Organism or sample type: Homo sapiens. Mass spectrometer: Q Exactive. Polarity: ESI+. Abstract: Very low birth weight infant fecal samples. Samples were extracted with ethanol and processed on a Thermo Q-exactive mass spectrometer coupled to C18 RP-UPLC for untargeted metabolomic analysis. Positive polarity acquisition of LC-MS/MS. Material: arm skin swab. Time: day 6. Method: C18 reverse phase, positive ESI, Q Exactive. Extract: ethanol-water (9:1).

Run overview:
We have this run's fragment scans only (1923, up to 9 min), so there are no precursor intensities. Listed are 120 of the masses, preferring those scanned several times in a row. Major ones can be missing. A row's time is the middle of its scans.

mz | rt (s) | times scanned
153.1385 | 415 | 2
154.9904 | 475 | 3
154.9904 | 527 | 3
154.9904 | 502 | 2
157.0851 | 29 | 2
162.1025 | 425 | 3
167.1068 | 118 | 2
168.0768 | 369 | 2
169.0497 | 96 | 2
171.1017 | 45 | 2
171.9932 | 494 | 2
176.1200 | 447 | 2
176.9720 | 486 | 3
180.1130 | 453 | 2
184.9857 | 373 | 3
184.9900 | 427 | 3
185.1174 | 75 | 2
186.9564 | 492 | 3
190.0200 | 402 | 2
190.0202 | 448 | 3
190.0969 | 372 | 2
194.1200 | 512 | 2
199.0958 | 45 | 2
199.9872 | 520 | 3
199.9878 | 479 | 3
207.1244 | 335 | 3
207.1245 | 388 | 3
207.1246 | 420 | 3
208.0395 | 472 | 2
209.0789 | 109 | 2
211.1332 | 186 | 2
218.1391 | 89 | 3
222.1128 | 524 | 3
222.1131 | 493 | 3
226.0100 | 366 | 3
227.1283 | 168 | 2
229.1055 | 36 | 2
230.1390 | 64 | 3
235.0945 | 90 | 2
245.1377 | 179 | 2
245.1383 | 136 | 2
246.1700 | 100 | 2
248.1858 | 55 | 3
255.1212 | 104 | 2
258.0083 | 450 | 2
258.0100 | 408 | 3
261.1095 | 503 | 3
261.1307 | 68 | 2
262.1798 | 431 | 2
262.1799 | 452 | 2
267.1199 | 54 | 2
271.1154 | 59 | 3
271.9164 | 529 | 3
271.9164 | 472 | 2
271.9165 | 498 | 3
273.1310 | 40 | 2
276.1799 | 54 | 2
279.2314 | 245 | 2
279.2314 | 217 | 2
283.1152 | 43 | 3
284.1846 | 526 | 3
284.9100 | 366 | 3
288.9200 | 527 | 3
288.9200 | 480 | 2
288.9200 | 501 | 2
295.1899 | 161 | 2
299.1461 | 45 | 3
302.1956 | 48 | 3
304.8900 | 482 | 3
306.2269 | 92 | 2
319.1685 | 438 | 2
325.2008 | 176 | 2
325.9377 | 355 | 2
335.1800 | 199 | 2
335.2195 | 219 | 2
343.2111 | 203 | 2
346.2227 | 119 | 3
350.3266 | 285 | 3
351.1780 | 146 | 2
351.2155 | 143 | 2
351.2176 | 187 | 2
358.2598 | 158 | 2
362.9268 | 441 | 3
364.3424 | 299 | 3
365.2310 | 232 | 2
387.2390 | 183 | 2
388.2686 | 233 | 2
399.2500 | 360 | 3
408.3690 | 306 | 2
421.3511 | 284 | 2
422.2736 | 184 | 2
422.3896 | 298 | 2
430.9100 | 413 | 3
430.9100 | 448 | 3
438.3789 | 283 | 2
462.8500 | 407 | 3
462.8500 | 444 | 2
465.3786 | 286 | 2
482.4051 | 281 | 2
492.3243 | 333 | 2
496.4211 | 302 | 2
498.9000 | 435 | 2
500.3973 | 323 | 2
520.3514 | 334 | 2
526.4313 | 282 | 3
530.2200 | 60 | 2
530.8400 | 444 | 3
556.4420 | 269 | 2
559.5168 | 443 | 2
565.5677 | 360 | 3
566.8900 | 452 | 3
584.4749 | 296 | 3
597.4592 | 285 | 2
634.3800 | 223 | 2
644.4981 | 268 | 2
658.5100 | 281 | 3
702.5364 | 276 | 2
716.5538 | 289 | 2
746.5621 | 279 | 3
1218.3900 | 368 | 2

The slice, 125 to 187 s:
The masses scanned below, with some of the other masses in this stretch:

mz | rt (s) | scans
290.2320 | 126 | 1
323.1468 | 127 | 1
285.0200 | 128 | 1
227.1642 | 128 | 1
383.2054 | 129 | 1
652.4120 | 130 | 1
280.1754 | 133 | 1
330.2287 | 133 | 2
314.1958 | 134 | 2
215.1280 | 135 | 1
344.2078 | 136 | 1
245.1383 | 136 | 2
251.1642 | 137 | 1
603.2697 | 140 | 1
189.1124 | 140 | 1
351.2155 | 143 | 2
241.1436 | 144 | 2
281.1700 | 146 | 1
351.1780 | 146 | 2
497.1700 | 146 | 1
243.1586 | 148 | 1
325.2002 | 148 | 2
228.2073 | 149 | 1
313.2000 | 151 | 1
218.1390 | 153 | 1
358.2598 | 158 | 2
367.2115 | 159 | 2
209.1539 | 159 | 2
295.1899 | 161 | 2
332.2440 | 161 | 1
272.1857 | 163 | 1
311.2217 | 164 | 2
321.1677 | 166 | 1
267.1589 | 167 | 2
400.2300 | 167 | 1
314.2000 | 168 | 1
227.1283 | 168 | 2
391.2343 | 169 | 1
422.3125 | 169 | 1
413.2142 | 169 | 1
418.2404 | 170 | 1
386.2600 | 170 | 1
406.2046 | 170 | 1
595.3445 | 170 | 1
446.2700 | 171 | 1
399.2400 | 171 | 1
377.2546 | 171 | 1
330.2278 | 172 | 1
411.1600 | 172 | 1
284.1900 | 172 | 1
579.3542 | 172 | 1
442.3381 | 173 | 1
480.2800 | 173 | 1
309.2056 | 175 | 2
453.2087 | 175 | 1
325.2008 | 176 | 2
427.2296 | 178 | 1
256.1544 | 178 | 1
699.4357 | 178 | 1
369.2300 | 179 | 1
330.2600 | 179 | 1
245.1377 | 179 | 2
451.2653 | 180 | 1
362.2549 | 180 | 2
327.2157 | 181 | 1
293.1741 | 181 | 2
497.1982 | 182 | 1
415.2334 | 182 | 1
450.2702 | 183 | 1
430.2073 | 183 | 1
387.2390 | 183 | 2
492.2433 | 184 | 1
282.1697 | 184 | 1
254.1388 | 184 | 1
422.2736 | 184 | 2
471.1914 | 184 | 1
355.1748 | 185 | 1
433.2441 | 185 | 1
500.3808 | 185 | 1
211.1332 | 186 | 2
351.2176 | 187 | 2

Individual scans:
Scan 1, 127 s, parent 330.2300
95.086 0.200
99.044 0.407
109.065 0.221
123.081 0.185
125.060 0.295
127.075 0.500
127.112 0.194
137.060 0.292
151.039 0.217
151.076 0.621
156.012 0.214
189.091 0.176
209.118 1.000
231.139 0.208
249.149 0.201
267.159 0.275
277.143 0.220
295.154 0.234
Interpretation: Low-mass fragments fit 125.060 C7H9O2+, 109.065 C7H9O+, 99.044 C5H7O2+, 95.086 C7H11+.

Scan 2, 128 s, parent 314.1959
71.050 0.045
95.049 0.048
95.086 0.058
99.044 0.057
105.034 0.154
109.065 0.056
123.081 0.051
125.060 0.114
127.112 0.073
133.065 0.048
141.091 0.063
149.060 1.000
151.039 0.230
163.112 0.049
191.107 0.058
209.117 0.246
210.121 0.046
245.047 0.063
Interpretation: Tentative composition C16H28NO5+.
Structure candidates for C16H24O5 [M+NH4]+, most likely first:
- 2-[2-(2-propan-2-yloxyethoxy)ethoxy]ethyl benzoate, CC(C)OCCOCCOCCOC(=O)c1ccccc1, p=0.08
- 2-[2-(2-propoxyethoxy)ethoxy]ethyl benzoate, CCCOCCOCCOCCOC(=O)c1ccccc1 (in silico), p=0.03
- none of these, p=0.89
Fragment ions:
- 209.117: C12H17O3+
- 163.112: C11H15O+
- 151.039: C8H7O3+
- 149.060: C9H9O2+
- 141.091: C8H13O2+
- 133.065: C9H9O+
- 127.112: C8H15O+
- 125.060: C7H9O2+
- 123.081: C8H11O+
- 109.065: C7H9O+
- 105.034: C7H5O+
- 99.044: C5H7O2+
- 95.086: C7H11+
- 95.049: C6H7O+
- 71.050: C4H7O+

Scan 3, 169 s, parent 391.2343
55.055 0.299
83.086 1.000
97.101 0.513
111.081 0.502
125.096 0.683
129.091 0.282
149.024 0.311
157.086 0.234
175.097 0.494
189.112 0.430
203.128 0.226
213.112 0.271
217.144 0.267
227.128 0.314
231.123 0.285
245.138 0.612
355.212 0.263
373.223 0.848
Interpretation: Tentative composition C19H35O8+.
Fragment ions:
- 373.223: C19H33O7+
- 355.212: C19H31O6+
- 245.138: C12H21O5+
- 231.123: C11H19O5+
- 227.128: C12H19O4+
- 217.144: C11H21O4+
- 213.112: C11H17O4+
- 203.128: C10H19O4+
- 189.112: C9H17O4+
- 175.097: C8H15O4+
- 157.086: C8H13O3+
- 149.024: C8H5O3+
- 129.091: C7H13O2+
- 125.096: C8H13O+
- 111.081: C7H11O+
- 97.101: C7H13+
- 83.086: C6H11+
- 55.055: C4H7+

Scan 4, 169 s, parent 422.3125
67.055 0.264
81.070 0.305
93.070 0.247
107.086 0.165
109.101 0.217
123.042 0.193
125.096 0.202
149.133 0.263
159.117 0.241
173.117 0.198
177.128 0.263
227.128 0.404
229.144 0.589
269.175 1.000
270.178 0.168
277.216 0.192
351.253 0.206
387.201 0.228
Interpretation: The ion is C21H44NO7+. Class: Fatty Acyls.
Fragment ions:
- 351.253: C21H35O4+
- 277.216: C18H29O2+
- 229.144: C12H21O4+
- 227.128: C12H19O4+
- 177.128: C12H17O+
- 173.117: C9H17O3+
- 159.117: C12H15+
- 149.133: C11H17+
- 125.096: C8H13O+
- 109.101: C8H13+
- 107.086: C8H11+
- 93.070: C7H9+
- 81.070: C6H9+
- 67.055: C5H7+

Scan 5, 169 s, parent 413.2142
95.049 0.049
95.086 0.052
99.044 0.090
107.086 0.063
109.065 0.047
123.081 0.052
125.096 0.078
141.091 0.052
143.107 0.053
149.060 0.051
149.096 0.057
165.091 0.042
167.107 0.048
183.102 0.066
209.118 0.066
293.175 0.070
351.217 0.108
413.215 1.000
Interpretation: Ion C19H34NaO8+, likely [M+Na]+ of C19H34O8; structure open. This scan alone may not settle the call.
Fragment ions:
- 413.215: precursor
- 293.175: C17H25O4+
- 209.118: C12H17O3+
- 183.102: C10H15O3+
- 167.107: C10H15O2+
- 165.091: C10H13O2+
- 149.096: C10H13O+
- 149.060: C9H9O2+
- 143.107: C8H15O2+
- 141.091: C8H13O2+
- 125.096: C8H13O+
- 123.081: C8H11O+
- 109.065: C7H9O+
- 107.086: C8H11+
- 99.044: C5H7O2+
- 95.086: C7H11+
- 95.049: C6H7O+

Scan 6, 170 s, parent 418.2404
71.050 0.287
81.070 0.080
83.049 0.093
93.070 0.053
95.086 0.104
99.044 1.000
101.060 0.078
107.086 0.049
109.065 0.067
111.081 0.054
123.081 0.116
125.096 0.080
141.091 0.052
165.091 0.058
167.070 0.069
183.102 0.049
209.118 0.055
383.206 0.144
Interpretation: Tentative composition C24H36NO3S+. Another ion of the same compound would help confirm this.
Fragment ions:
- 383.206: C24H31O2S+
- 209.118: C12H17O3+
- 183.102: C10H15O3+
- 167.070: C9H11O3+
- 165.091: C10H13O2+
- 141.091: C8H13O2+
- 125.096: C8H13O+
- 123.081: C8H11O+
- 111.081: C7H11O+
- 109.065: C7H9O+
- 107.086: C8H11+
- 101.060: C5H9O2+
- 99.044: C5H7O2+
- 95.086: C7H11+
- 93.070: C7H9+
- 83.049: C5H7O+
- 81.070: C6H9+
- 71.050: C4H7O+

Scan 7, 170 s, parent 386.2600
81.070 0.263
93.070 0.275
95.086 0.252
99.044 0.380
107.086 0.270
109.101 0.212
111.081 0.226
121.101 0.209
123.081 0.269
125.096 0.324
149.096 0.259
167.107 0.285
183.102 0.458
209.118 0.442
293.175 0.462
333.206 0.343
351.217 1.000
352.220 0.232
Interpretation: Low-mass fragments fit 125.096 C8H13O+, 121.101 C9H13+, 111.081 C7H11O+, 109.101 C8H13+, 107.086 C8H11+, 95.086 C7H11+, 93.070 C7H9+, 81.070 C6H9+.

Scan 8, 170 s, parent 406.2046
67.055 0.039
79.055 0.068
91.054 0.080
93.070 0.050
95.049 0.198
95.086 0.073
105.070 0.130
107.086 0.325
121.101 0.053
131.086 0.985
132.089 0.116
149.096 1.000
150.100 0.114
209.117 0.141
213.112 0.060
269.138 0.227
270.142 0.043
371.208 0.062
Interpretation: Low-mass fragments fit 149.096 C10H13O+, 131.086 C10H11+, 121.101 C9H13+, 107.086 C8H11+, 105.070 C8H9+, 95.086 C7H11+, 93.070 C7H9+, 91.054 C7H7+, 79.055 C6H7+.

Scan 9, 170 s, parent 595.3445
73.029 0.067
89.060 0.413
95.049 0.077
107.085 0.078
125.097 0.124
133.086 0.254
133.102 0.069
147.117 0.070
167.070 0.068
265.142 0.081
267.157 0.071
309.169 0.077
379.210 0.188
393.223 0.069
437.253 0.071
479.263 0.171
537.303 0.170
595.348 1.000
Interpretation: Ion C30H52NaO10+, likely [M+Na]+ of C30H52O10; structure open. This scan alone may not settle the call.
Fragment ions:
- 595.348: precursor
- 537.303: C27H46NaO9+
- 479.263: C24H40NaO8+
- 393.223: C20H34NaO6+
- 379.210: C19H32NaO6+
- 267.157: C13H24NaO4+
- 265.142: C13H22NaO4+
- 167.070: C9H11O3+
- 147.117: C11H15+
- 133.102: C10H13+
- 133.086: C6H13O3+
- 125.097: C8H13O+
- 107.085: C8H11+
- 95.049: C6H7O+
- 89.060: C4H9O2+
- 73.029: C3H5O2+

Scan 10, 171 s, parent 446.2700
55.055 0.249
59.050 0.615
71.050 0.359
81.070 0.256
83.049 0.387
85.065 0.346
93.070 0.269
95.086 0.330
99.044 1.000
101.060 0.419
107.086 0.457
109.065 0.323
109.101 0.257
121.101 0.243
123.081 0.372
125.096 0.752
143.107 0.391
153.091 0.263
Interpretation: Candidate ion formulas, none certain: C29H36NO3+ 0.72. Top candidate: [M+H]+ of C29H35NO3. Under C29H36NO3+: assigned ions: 153.091 C9H13O2+, 143.107 C8H15O2+, 125.096 C8H13O+, 123.081 C8H11O+, 121.101 C9H13+, 109.101 C8H13+, 109.065 C7H9O+, 107.086 C8H11+, 101.060 C5H9O2+, 99.044 C5H7O2+, 95.086 C7H11+, 93.070 C7H9+, 85.065 C5H9O+, 83.049 C5H7O+, 81.070 C6H9+, 71.050 C4H7O+, 59.050 C3H7O+, 55.055 C4H7+.

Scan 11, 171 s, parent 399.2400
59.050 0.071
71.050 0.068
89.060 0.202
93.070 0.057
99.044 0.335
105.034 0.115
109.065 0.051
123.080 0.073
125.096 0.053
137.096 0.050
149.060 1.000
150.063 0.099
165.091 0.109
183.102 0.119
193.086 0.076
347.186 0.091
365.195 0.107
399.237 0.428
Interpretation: Tentative composition C21H35O7+.
Structure candidates for C21H34O7 [M+H]+, most likely first:
- CCCCOCCOCCOCCOCCOCCOC(=O)c1ccccc1, p=0.46
- none of these, p=0.54
Fragment ions:
- 399.237: precursor
- 365.195: C20H29O6+
- 347.186: C20H27O5+
- 193.086: C11H13O3+
- 183.102: C10H15O3+
- 165.091: C10H13O2+
- 149.060: C9H9O2+
- 137.096: C9H13O+
- 125.096: C8H13O+
- 123.080: C8H11O+
- 109.065: C7H9O+
- 105.034: C7H5O+
- 99.044: C5H7O2+
- 93.070: C7H9+
- 89.060: C4H9O2+
- 71.050: C4H7O+
- 59.050: C3H7O+

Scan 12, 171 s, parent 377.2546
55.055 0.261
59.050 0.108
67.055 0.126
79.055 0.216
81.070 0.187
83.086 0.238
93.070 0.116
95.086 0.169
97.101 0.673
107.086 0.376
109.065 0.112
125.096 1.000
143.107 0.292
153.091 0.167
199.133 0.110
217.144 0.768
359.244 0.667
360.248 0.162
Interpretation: Tentative composition C19H37O7+.
Fragment ions:
- 359.244: C19H35O6+
- 217.144: C11H21O4+
- 199.133: C11H19O3+
- 153.091: C9H13O2+
- 143.107: C8H15O2+
- 125.096: C8H13O+
- 109.065: C7H9O+
- 107.086: C8H11+
- 97.101: C7H13+
- 95.086: C7H11+
- 93.070: C7H9+
- 83.086: C6H11+
- 81.070: C6H9+
- 79.055: C6H7+
- 67.055: C5H7+
- 59.050: C3H7O+
- 55.055: C4H7+

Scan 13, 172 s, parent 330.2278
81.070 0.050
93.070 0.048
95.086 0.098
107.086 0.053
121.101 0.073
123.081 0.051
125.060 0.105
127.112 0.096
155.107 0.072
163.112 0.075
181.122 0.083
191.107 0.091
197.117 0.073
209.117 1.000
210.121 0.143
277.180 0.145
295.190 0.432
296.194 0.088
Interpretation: Ion C17H32NO5+, likely [M+NH4]+ of C17H28O5; structure open. Much of the strong signal is not assigned to this ion.

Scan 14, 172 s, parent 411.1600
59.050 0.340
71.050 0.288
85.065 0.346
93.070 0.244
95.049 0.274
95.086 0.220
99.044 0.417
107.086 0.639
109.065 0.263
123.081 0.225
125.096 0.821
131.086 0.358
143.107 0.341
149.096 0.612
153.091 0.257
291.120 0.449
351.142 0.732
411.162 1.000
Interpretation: Low-mass fragments fit 149.096 C10H13O+, 131.086 C10H11+, 125.096 C8H13O+, 109.065 C7H9O+, 107.086 C8H11+, 99.044 C5H7O2+, 95.086 C7H11+, 95.049 C6H7O+, 93.070 C7H9+, 85.065 C5H9O+, 71.050 C4H7O+, 59.050 C3H7O+. Candidate ion formulas, none certain: C15H27N2O11+ 0.20.

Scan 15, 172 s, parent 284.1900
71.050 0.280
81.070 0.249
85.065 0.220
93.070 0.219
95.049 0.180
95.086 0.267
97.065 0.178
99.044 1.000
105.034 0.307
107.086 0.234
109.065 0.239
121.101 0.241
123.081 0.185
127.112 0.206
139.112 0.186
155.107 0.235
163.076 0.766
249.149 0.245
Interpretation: Low-mass fragments fit 121.101 C9H13+, 107.086 C8H11+, 95.086 C7H11+, 93.070 C7H9+, 81.070 C6H9+, 71.050 C4H7O+.

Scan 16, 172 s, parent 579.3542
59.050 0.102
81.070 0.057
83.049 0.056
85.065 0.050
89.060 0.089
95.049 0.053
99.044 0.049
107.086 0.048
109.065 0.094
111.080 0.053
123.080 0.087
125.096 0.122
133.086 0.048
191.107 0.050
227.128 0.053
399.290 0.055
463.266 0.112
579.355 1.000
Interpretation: Tentative composition C32H51O9+.
Fragment ions:
- 579.355: precursor
- 399.290: C26H39O3+
- 227.128: C12H19O4+
- 191.107: C12H15O2+
- 125.096: C8H13O+
- 123.080: C8H11O+
- 111.080: C7H11O+
- 109.065: C7H9O+
- 107.086: C8H11+
- 99.044: C5H7O2+
- 95.049: C6H7O+
- 85.065: C5H9O+
- 83.049: C5H7O+
- 81.070: C6H9+
- 59.050: C3H7O+

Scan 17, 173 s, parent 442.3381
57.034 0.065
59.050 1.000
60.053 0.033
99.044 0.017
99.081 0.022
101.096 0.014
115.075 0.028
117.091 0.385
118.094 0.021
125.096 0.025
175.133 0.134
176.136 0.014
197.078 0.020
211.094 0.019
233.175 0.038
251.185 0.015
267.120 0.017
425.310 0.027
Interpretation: Likely PPG (7), CC(O)COC(C)COC(C)COC(C)COC(C)COC(C)COC(C)CO (C21H44O8, [M+NH4]+). Class: Organooxygen compounds.
Structure candidates for C21H44O8 [M+NH4]+, most likely first:
- PPG (7), CC(O)COC(C)COC(C)COC(C)COC(C)COC(C)COC(C)CO, p=0.85
- CC(O)COCC(C)OCC(C)OCC(C)OCC(C)OCC(C)OCC(C)O, p=0.03
- none of these, p=0.12
Fragment ions:
- 175.133: C9H19O3+
- 117.091: C6H13O2+
- 59.050: C3H7O+
- 57.034: C3H5O+

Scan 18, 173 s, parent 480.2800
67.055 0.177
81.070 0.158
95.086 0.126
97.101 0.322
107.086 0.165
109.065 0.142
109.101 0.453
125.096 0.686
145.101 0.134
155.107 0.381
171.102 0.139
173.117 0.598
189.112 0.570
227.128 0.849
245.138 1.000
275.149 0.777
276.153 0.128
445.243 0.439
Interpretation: Tentative composition C22H42NO10+.
Fragment ions:
- 445.243: C22H37O9+
- 275.149: C13H23O6+
- 245.138: C12H21O5+
- 227.128: C12H19O4+
- 189.112: C9H17O4+
- 173.117: C9H17O3+
- 171.102: C9H15O3+
- 155.107: C9H15O2+
- 145.101: C11H13+
- 125.096: C8H13O+
- 109.101: C8H13+
- 109.065: C7H9O+
- 107.086: C8H11+
- 97.101: C7H13+
- 95.086: C7H11+
- 81.070: C6H9+
- 67.055: C5H7+

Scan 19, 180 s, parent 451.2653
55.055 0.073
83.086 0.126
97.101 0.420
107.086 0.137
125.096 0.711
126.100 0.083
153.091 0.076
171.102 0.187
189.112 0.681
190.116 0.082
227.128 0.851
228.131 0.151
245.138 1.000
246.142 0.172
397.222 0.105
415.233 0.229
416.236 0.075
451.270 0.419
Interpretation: The ion is C20H39N2O9+. Another ion of the same compound would help confirm this.
Fragment ions:
- 451.270: precursor
- 245.138: C12H21O5+
- 227.128: C12H19O4+
- 189.112: C9H17O4+
- 171.102: C9H15O3+
- 153.091: C9H13O2+
- 125.096: C8H13O+
- 107.086: C8H11+
- 97.101: C7H13+
- 83.086: C6H11+
- 55.055: C4H7+

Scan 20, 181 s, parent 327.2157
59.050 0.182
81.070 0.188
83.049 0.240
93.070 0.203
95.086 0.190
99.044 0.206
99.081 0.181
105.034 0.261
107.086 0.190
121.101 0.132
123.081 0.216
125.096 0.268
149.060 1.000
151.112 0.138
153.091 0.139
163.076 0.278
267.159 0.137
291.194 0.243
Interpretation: Ion C18H31O5+, likely [M+H]+ of C18H30O5; structure open.
Fragment ions:
- 291.194: C18H27O3+
- 267.159: C15H23O4+
- 163.076: C10H11O2+
- 153.091: C9H13O2+
- 151.112: C10H15O+
- 149.060: C9H9O2+
- 125.096: C8H13O+
- 123.081: C8H11O+
- 121.101: C9H13+
- 107.086: C8H11+
- 105.034: C7H5O+
- 99.081: C6H11O+
- 99.044: C5H7O2+
- 95.086: C7H11+
- 93.070: C7H9+
- 83.049: C5H7O+
- 81.070: C6H9+
- 59.050: C3H7O+

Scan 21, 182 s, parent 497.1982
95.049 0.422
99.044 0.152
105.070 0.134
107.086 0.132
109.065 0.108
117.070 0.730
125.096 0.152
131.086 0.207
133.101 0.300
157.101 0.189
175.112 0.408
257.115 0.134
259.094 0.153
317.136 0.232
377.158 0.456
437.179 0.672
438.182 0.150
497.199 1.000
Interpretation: Ion C22H34NaO11+, likely [M+Na]+ of C22H34O11; structure open.
Fragment ions:
- 497.199: precursor
- 437.179: C20H30NaO9+
- 377.158: C18H26NaO7+
- 317.136: C16H22NaO5+
- 259.094: C13H16NaO4+
- 257.115: C14H18NaO3+
- 175.112: C12H15O+
- 157.101: C12H13+
- 133.101: C10H13+
- 131.086: C10H11+
- 125.096: C8H13O+
- 117.070: C9H9+
- 109.065: C7H9O+
- 107.086: C8H11+
- 105.070: C8H9+
- 99.044: C5H7O2+
- 95.049: C6H7O+

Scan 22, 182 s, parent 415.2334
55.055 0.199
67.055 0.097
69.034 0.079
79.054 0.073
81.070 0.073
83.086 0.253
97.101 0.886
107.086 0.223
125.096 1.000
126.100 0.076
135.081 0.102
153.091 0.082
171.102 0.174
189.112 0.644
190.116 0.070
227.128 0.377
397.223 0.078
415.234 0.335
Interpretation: The ion is C21H35O8+.
Fragment ions:
- 415.234: precursor
- 397.223: C21H33O7+
- 227.128: C12H19O4+
- 189.112: C9H17O4+
- 171.102: C9H15O3+
- 153.091: C9H13O2+
- 135.081: C9H11O+
- 125.096: C8H13O+
- 107.086: C8H11+
- 97.101: C7H13+
- 83.086: C6H11+
- 81.070: C6H9+
- 79.054: C6H7+
- 69.034: C4H5O+
- 67.055: C5H7+
- 55.055: C4H7+

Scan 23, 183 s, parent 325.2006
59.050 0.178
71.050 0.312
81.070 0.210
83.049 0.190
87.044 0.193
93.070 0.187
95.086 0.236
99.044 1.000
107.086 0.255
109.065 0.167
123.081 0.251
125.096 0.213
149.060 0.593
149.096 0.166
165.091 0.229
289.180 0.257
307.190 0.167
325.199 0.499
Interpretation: Ion C18H29O5+, likely [M+H]+ of C18H28O5; structure open. Class: Benzene and substituted derivatives.
Structure candidates for C18H28O5 [M+H]+, most likely first:
- 2-[2-[2-(2-methylbutoxy)ethoxy]ethoxy]ethyl benzoate, CCC(C)COCCOCCOCCOC(=O)c1ccccc1, p=0.10
- 2-[2-(2-pentoxyethoxy)ethoxy]ethyl benzoate, CCCCCOCCOCCOCCOC(=O)c1ccccc1, p=0.04
- none of these, p=0.86
Fragment ions:
- 325.199: precursor
- 307.190: C18H27O4+
- 289.180: C18H25O3+
- 165.091: C10H13O2+
- 149.096: C10H13O+
- 149.060: C9H9O2+
- 125.096: C8H13O+
- 123.081: C8H11O+
- 109.065: C7H9O+
- 107.086: C8H11+
- 99.044: C5H7O2+
- 95.086: C7H11+
- 93.070: C7H9+
- 87.044: C4H7O2+
- 83.049: C5H7O+
- 81.070: C6H9+
- 71.050: C4H7O+
- 59.050: C3H7O+

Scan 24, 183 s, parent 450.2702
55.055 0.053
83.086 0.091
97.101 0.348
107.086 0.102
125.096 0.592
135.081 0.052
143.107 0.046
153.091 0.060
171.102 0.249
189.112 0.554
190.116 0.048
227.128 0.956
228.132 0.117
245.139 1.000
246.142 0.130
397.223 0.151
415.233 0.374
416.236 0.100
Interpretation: Tentative composition C21H40NO9+.
Fragment ions:
- 415.233: C21H35O8+
- 397.223: C21H33O7+
- 245.139: C12H21O5+
- 227.128: C12H19O4+
- 189.112: C9H17O4+
- 171.102: C9H15O3+
- 153.091: C9H13O2+
- 143.107: C8H15O2+
- 135.081: C9H11O+
- 125.096: C8H13O+
- 107.086: C8H11+
- 97.101: C7H13+
- 83.086: C6H11+
- 55.055: C4H7+

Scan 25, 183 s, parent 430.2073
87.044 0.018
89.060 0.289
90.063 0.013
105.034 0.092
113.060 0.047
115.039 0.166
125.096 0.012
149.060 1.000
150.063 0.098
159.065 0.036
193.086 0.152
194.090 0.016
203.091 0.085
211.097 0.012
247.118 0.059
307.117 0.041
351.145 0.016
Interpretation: Ion C20H32NO9+, likely [M+NH4]+ of C20H28O9; structure open. Class: Benzene and substituted derivatives.
Structure candidates for C20H28O9 [M+NH4]+, most likely first:
- O=C(CCCC(=O)OCCOCCOC(=O)c1ccccc1)OCCOCCO (in silico), p=0.12
- none of these, p=0.88
Fragment ions:
- 247.118: C11H19O6+
- 203.091: C9H15O5+
- 193.086: C11H13O3+
- 149.060: C9H9O2+
- 115.039: C5H7O3+
- 113.060: C6H9O2+
- 105.034: C7H5O+
- 89.060: C4H9O2+

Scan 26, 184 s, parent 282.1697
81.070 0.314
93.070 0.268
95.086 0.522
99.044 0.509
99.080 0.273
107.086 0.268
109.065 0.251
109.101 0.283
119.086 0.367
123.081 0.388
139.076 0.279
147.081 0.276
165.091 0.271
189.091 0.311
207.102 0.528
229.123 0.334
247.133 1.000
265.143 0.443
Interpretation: Ion C15H24NO4+, likely [M+NH4]+ of C15H20O4; structure open.
Fragment ions:
- 265.143: C15H21O4+
- 247.133: C15H19O3+
- 229.123: C15H17O2+
- 207.102: C12H15O3+
- 189.091: C12H13O2+
- 165.091: C10H13O2+
- 147.081: C10H11O+
- 139.076: C8H11O2+
- 123.081: C8H11O+
- 119.086: C9H11+
- 109.101: C8H13+
- 109.065: C7H9O+
- 107.086: C8H11+
- 99.080: C6H11O+
- 99.044: C5H7O2+
- 95.086: C7H11+
- 93.070: C7H9+
- 81.070: C6H9+

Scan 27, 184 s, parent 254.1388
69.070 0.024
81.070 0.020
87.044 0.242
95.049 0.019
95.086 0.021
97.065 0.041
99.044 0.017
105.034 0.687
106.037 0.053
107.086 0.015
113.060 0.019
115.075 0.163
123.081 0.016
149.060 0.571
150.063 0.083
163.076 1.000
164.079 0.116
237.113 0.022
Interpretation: Ion C13H20NO4+, likely [M+NH4]+ of C13H16O4; structure open. Class: Benzene and substituted derivatives.
Fragment ions:
- 163.076: C10H11O2+
- 149.060: C9H9O2+
- 115.075: C6H11O2+
- 105.034: C7H5O+
- 97.065: C6H9O+
- 87.044: C4H7O2+

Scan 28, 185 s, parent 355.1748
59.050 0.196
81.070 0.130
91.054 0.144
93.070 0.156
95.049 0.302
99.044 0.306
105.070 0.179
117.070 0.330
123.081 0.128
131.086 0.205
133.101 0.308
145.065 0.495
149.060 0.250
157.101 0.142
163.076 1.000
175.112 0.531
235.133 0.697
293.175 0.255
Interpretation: Ion C18H27O7+, likely [M+H]+ of C18H26O7; structure open.
Fragment ions:
- 293.175: C17H25O4+
- 235.133: C14H19O3+
- 175.112: C12H15O+
- 163.076: C10H11O2+
- 157.101: C12H13+
- 149.060: C9H9O2+
- 145.065: C10H9O+
- 133.101: C10H13+
- 131.086: C10H11+
- 123.081: C8H11O+
- 117.070: C9H9+
- 105.070: C8H9+
- 99.044: C5H7O2+
- 95.049: C6H7O+
- 93.070: C7H9+
- 91.054: C7H7+
- 81.070: C6H9+
- 59.050: C3H7O+

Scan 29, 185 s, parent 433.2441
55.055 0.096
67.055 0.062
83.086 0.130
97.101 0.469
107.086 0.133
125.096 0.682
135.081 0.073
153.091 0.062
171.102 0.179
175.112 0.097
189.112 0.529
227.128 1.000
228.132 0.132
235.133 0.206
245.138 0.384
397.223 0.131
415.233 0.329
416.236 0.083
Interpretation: Tentative composition C21H37O9+.
Fragment ions:
- 415.233: C21H35O8+
- 397.223: C21H33O7+
- 245.138: C12H21O5+
- 235.133: C14H19O3+
- 227.128: C12H19O4+
- 189.112: C9H17O4+
- 175.112: C12H15O+
- 171.102: C9H15O3+
- 153.091: C9H13O2+
- 135.081: C9H11O+
- 125.096: C8H13O+
- 107.086: C8H11+
- 97.101: C7H13+
- 83.086: C6H11+
- 67.055: C5H7+
- 55.055: C4H7+

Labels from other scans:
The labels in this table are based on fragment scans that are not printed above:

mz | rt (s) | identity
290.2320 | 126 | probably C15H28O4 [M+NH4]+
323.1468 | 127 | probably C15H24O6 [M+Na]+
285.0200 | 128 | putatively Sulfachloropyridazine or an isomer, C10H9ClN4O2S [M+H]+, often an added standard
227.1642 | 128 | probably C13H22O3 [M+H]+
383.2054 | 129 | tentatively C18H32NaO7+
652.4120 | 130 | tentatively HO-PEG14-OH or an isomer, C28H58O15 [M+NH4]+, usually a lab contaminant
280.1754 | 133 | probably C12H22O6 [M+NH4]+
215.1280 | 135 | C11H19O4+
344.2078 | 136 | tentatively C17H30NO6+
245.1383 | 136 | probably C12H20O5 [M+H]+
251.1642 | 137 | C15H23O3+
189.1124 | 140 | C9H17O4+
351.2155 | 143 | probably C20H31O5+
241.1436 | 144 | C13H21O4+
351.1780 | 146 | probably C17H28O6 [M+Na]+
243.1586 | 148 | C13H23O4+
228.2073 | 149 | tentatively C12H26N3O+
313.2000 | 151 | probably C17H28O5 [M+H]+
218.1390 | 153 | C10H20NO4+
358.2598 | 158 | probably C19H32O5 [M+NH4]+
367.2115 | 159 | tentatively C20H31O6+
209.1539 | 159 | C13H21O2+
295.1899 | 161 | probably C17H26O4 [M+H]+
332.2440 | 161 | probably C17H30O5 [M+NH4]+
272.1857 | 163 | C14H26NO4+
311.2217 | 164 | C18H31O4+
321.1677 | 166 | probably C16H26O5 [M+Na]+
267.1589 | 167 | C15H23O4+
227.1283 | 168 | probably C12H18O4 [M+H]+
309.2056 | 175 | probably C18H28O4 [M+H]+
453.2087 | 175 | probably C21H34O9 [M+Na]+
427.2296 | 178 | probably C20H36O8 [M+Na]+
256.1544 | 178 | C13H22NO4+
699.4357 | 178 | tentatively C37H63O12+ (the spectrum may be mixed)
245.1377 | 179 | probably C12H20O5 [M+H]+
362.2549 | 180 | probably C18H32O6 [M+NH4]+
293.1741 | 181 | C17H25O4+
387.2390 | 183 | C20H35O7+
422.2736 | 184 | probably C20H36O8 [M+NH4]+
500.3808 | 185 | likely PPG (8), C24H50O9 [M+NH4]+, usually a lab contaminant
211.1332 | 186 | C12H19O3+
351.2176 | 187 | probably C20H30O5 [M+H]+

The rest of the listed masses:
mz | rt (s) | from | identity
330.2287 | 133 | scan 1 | unknown
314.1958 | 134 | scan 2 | tentatively C16H28NO5+
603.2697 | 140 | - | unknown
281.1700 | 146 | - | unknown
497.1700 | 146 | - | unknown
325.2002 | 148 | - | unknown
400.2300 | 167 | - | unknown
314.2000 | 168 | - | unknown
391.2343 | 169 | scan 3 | tentatively C19H35O8+
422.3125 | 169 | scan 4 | C21H44NO7+
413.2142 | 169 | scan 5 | probably C19H34O8 [M+Na]+
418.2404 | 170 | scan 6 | tentatively C24H36NO3S+
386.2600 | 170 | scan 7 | unknown
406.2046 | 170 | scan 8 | unknown
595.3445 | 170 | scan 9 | probably C30H52O10 [M+Na]+
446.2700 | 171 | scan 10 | unknown
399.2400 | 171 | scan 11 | tentatively C21H35O7+
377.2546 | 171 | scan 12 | tentatively C19H37O7+
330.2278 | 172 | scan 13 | probably C17H28O5 [M+NH4]+ (the spectrum may be mixed)
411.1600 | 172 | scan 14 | unknown
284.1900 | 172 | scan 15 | unknown
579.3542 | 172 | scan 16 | tentatively C32H51O9+
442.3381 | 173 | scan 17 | likely PPG (7), C21H44O8 [M+NH4]+, usually a lab contaminant
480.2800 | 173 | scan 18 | tentatively C22H42NO10+
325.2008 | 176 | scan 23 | probably C18H28O5 [M+H]+
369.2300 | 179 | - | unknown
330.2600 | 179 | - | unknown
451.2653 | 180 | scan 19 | probably C20H39N2O9+
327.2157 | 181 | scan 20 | probably C18H30O5 [M+H]+
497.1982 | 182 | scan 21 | probably C22H34O11 [M+Na]+
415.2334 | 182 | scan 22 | C21H35O8+
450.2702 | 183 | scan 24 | tentatively C21H40NO9+
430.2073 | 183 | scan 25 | probably C20H28O9 [M+NH4]+
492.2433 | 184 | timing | probably [M+NH4]+ of the molecule that gives 497.1982 (C22H34O11)
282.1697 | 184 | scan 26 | probably C15H20O4 [M+NH4]+
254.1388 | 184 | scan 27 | probably C13H16O4 [M+NH4]+
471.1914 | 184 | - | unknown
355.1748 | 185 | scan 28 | probably C18H26O7 [M+H]+
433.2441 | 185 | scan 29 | tentatively C21H37O9+

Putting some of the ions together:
- At 182 s, 2 masses probably come from one molecule, C22H34O11: 497.1982 [M+Na]+ and 492.2433 [M+NH4]+.